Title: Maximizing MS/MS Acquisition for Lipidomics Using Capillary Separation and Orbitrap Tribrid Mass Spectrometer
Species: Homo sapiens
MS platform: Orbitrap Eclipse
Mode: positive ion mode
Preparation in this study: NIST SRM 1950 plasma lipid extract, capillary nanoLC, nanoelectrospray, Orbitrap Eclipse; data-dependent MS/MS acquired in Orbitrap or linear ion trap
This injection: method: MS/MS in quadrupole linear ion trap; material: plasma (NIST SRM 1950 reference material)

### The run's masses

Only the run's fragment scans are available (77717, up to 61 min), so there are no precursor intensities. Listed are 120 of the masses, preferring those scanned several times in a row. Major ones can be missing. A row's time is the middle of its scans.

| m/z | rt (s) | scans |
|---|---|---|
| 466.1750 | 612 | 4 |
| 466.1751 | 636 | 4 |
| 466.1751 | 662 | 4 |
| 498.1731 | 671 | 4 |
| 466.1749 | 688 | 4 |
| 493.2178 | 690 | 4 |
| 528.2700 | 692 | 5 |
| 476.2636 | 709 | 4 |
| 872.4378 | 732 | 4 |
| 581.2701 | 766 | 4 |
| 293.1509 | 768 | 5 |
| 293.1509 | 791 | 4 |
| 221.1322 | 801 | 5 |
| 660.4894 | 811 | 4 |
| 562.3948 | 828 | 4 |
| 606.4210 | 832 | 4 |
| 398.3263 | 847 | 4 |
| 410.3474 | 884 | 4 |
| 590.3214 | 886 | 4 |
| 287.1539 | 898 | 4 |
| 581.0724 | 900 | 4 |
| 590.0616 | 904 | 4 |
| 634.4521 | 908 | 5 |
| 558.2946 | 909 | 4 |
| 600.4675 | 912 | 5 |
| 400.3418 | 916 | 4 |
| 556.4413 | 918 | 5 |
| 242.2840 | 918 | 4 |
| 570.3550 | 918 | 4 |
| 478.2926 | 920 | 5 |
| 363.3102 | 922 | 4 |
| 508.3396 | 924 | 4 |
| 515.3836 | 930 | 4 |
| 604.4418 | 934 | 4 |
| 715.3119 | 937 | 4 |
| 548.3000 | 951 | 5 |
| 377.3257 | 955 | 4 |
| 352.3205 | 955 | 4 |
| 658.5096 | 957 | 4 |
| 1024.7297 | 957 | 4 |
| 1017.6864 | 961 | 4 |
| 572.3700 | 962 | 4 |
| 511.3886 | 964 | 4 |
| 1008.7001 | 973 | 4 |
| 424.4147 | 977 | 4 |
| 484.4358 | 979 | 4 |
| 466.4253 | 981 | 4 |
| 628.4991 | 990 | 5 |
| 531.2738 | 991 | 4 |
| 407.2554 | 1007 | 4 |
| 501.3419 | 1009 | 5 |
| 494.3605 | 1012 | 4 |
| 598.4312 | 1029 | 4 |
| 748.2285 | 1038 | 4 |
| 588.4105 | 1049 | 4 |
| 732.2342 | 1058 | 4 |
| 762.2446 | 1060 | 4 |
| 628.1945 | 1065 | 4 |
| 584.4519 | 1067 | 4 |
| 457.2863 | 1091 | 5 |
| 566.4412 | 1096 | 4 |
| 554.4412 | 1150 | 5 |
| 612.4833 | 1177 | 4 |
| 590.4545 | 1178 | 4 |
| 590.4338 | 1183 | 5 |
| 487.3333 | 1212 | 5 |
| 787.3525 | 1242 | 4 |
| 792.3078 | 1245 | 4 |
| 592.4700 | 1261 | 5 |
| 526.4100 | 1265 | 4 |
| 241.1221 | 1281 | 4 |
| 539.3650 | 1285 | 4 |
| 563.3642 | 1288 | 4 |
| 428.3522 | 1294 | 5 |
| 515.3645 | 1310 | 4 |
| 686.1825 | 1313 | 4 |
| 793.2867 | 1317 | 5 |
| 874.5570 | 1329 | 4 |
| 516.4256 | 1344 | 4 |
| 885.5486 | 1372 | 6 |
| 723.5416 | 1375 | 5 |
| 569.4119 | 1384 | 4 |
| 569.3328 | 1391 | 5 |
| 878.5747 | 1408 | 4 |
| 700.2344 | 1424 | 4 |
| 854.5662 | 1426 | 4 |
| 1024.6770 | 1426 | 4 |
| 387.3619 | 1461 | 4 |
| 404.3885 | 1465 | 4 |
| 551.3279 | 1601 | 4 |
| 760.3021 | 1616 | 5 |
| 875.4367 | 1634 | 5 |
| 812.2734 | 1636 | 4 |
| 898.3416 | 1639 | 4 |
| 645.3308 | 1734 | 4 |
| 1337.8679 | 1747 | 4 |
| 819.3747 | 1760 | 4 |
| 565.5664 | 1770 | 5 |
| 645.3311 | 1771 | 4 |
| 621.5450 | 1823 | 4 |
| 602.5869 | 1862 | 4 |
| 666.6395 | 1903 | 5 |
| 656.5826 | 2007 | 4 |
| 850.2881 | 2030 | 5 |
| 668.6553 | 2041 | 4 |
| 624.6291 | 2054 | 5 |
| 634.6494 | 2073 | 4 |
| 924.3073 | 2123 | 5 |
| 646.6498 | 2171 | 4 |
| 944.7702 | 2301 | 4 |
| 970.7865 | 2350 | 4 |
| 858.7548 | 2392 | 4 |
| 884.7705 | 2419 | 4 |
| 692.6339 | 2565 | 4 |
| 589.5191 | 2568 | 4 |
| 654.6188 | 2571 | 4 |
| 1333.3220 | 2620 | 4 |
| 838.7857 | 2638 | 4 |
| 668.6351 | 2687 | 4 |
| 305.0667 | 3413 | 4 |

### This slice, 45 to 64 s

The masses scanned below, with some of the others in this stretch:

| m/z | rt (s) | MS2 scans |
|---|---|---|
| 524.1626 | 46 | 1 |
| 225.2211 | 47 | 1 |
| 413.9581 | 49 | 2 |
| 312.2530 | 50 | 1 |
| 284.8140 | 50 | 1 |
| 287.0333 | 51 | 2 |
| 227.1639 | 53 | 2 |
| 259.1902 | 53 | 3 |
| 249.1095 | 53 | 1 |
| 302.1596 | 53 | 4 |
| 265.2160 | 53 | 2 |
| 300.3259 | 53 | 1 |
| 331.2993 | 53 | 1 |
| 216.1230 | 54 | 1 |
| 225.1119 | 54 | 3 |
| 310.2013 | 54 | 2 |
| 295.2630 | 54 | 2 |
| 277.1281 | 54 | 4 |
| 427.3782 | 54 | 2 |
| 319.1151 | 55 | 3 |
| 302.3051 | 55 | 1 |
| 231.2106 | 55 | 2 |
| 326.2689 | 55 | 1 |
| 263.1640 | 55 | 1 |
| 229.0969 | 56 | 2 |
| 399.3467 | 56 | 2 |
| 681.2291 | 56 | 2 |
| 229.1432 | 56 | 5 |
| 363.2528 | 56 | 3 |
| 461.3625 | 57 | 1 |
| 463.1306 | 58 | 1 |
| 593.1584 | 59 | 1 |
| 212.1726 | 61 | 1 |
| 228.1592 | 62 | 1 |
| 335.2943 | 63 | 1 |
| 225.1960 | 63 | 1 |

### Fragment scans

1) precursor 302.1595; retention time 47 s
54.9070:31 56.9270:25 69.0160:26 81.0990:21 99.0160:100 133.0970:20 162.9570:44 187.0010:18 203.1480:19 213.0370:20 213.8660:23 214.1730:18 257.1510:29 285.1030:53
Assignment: Ion formula C14H24NO6+; adduct and structure open. This scan alone may not settle the call. Much of the strong signal is not assigned to this ion.

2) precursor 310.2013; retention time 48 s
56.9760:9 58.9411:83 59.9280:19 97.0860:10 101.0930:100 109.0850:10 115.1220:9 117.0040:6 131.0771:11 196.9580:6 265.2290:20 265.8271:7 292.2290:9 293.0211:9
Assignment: Best ion formula, uncertain: C17H28NO4+. Much of the strong signal is not assigned to this ion.

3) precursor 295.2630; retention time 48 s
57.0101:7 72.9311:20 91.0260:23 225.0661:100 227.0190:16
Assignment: Reads as siloxane background ion. This scan alone may not settle the call. Estimated probability 0.93.

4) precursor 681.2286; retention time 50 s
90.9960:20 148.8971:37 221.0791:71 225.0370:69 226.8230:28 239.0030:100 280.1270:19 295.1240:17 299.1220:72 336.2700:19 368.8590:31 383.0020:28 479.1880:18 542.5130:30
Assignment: Ranked ion formulas (unconfirmed): C26H41N4O15S+, score 0.20.

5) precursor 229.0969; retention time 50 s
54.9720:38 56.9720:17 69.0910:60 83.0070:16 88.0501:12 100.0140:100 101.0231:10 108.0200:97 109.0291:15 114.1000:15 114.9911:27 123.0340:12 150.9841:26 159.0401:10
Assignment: No annotation.

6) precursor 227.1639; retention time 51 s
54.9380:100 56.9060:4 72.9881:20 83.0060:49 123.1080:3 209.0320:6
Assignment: Ion formula C13H23O3+; adduct and structure open. This scan alone may not settle the call. Much of the strong signal is not assigned to this ion.

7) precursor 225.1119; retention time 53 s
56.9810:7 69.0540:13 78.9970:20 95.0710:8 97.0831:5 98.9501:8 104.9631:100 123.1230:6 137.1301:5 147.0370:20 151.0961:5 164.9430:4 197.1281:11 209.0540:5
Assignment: Ion formula C12H17O4+; adduct and structure open. This scan alone may not settle the call.

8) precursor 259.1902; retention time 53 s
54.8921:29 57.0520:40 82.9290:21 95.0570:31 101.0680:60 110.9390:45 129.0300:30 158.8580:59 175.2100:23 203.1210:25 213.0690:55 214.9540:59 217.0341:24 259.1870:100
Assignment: No annotation.

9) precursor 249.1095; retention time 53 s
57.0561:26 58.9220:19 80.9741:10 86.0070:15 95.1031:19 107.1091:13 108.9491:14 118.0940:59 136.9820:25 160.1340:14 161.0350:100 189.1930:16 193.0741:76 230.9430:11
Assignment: Best ion formula, uncertain: C12H18NaO4+. Much of the strong signal is not assigned to this ion.

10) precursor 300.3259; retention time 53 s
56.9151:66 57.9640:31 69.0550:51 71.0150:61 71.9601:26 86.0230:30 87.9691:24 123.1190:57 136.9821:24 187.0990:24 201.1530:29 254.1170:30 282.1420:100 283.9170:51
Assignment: Unassigned.

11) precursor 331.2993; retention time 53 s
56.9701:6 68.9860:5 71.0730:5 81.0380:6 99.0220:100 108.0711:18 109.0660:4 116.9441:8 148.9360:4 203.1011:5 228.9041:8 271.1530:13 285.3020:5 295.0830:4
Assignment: Ranked ion formulas (unconfirmed): C23H39O+, score 0.30.

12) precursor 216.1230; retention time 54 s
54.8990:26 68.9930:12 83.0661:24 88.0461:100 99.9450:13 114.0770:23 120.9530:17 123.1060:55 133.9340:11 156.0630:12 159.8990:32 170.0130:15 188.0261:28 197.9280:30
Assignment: Best ion formula, uncertain: C10H18NO4+. Much of the strong signal is not assigned to this ion.

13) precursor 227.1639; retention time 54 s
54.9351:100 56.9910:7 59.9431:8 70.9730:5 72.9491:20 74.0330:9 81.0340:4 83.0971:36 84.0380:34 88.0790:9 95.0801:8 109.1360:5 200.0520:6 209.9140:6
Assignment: Ion formula C13H23O3+; adduct and structure open. This scan alone may not settle the call. Much of the strong signal is not assigned to this ion.

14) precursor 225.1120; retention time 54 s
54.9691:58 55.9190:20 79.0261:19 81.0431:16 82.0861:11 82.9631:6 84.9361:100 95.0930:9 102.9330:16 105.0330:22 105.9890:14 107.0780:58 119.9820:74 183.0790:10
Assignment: Ion formula C12H17O4+; adduct and structure open. This scan alone may not settle the call. Much of the strong signal is not assigned to this ion.

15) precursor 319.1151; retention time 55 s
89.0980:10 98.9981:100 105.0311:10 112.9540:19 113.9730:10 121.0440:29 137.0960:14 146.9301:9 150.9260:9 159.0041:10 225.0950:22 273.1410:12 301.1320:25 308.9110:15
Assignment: Best ion formula, uncertain: C15H20NaO6+. Much of the strong signal is not assigned to this ion.

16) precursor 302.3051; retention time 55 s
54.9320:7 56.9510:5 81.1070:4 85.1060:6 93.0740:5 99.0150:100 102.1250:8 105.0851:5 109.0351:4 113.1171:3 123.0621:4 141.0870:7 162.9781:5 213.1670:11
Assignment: Best ion formula, uncertain: C18H40NO2+. Much of the strong signal is not assigned to this ion.

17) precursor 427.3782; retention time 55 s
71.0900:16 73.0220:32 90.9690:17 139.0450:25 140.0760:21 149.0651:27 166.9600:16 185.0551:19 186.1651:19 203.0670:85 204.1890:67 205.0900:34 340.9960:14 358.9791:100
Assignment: Ion formula C26H51O4+; adduct and structure open. This scan alone may not settle the call. Much of the strong signal is not assigned to this ion.

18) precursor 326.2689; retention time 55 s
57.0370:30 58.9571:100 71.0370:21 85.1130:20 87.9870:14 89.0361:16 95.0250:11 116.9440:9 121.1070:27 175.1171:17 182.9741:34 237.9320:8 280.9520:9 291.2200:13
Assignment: Best ion formula, uncertain: C19H36NO3+. Much of the strong signal is not assigned to this ion.

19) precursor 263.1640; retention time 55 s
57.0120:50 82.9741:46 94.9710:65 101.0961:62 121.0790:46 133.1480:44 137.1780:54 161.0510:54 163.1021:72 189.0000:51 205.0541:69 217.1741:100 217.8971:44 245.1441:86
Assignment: Unknown.

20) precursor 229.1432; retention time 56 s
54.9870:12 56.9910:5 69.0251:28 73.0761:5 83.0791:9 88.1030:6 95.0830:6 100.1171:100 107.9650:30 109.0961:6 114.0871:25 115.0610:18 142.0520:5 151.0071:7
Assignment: Best ion formula, uncertain: C12H21O4+. This ion alone may not settle the call. Much of the strong signal is not assigned to this ion.

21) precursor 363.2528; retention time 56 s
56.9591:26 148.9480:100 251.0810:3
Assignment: Best ion formula, uncertain: C22H35O4+. This scan alone may not settle the call. Much of the strong signal is not assigned to this ion.

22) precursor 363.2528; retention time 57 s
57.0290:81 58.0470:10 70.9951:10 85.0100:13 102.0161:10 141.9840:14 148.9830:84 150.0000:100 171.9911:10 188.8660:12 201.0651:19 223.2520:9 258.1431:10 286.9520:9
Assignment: Best ion formula, uncertain: C22H35O4+. Much of the strong signal is not assigned to this ion.

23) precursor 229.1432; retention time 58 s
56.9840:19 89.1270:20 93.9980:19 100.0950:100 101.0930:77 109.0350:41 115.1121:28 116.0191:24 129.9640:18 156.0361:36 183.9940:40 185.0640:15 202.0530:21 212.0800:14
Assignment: Best ion formula, uncertain: C12H21O4+. This ion alone may not settle the call. Much of the strong signal is not assigned to this ion.

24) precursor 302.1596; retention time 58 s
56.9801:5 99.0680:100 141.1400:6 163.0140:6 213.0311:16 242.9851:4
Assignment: Best ion formula, uncertain: C14H24NO6+. This scan alone may not settle the call. Estimated probability 0.86.

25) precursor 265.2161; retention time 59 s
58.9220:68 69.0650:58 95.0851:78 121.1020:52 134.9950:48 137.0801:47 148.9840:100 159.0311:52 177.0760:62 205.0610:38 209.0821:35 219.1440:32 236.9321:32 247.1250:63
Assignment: Best ion formula, uncertain: C17H29O2+. Much of the strong signal is not assigned to this ion.

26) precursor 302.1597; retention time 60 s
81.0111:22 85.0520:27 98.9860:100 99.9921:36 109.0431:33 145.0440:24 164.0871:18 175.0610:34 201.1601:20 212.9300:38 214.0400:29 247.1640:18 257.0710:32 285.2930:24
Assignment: Best ion formula, uncertain: C14H24NO6+. This scan alone may not settle the call. Much of the strong signal is not assigned to this ion.

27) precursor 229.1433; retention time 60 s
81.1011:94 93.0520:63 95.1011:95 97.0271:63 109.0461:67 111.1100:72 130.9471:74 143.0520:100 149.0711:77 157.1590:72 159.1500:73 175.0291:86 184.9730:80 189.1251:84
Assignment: Best ion formula, uncertain: C12H21O4+. This ion alone may not settle the call. Much of the strong signal is not assigned to this ion.

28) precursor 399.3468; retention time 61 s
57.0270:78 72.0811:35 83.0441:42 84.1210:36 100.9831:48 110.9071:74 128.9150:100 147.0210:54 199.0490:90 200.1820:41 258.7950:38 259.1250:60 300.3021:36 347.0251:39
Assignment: Best ion formula, uncertain: C24H47O4+. Much of the strong signal is not assigned to this ion.

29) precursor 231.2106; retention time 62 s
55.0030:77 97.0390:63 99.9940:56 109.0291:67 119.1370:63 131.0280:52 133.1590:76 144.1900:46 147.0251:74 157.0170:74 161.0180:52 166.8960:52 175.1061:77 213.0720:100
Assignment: Unassigned.

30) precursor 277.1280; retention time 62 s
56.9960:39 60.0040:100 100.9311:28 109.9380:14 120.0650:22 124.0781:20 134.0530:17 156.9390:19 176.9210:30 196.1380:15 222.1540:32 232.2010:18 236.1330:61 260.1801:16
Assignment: No confident match or formula.

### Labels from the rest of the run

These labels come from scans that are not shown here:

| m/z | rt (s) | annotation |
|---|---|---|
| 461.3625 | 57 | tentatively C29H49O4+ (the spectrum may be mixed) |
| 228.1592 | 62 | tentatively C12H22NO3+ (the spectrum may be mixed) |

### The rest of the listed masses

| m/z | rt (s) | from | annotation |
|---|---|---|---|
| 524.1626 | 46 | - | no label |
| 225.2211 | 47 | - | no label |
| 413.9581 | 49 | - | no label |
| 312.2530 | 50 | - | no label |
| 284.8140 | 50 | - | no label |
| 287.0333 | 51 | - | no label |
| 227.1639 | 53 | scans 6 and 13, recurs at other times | probably C13H23O3+ (the spectrum may be mixed) (perhaps background, or a peak's tail) |
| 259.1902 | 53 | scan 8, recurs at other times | no label (perhaps background, or a peak's tail) |
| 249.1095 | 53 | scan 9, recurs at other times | tentatively C12H18NaO4+ (the spectrum may be mixed) (perhaps background, or a peak's tail) |
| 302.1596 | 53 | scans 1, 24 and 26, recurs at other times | probably C14H24NO6+ (the spectrum may be mixed) (perhaps background, or a peak's tail) |
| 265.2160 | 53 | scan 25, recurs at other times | tentatively C17H29O2+ (the spectrum may be mixed) (perhaps background, or a peak's tail) |
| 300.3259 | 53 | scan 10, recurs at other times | no label (perhaps background, or a peak's tail) |
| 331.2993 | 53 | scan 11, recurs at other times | no label (perhaps background, or a peak's tail) |
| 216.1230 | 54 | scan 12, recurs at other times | tentatively C10H18NO4+ (the spectrum may be mixed) (perhaps background, or a peak's tail) |
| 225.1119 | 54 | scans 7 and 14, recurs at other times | probably C12H17O4+ (perhaps background, or a peak's tail) |
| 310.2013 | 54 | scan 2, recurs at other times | tentatively C17H28NO4+ (the spectrum may be mixed) (perhaps background, or a peak's tail) |
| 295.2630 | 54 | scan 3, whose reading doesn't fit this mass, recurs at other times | no label (perhaps background, or a peak's tail) |
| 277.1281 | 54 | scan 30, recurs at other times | no label (perhaps background, or a peak's tail) |
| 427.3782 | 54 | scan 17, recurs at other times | probably C26H51O4+ (the spectrum may be mixed) (perhaps background, or a peak's tail) |
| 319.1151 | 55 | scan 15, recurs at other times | tentatively C15H20NaO6+ (the spectrum may be mixed) (perhaps background, or a peak's tail) |
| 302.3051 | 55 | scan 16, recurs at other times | tentatively C18H40NO2+ (the spectrum may be mixed) (perhaps background, or a peak's tail) |
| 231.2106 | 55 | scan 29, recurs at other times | no label (perhaps background, or a peak's tail) |
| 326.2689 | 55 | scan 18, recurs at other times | tentatively C19H36NO3+ (the spectrum may be mixed) (perhaps background, or a peak's tail) |
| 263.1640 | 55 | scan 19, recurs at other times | no label (perhaps background, or a peak's tail) |
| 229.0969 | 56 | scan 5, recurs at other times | no label (perhaps background, or a peak's tail) |
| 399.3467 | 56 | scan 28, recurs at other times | tentatively C24H47O4+ (the spectrum may be mixed) (perhaps background, or a peak's tail) |
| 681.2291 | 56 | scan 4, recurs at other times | no label (perhaps background, or a peak's tail) |
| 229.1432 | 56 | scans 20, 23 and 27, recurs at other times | tentatively C12H21O4+ (the spectrum may be mixed) (perhaps background, or a peak's tail) |
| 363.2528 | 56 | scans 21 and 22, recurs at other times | tentatively C22H35O4+ (the spectrum may be mixed) (perhaps background, or a peak's tail) |
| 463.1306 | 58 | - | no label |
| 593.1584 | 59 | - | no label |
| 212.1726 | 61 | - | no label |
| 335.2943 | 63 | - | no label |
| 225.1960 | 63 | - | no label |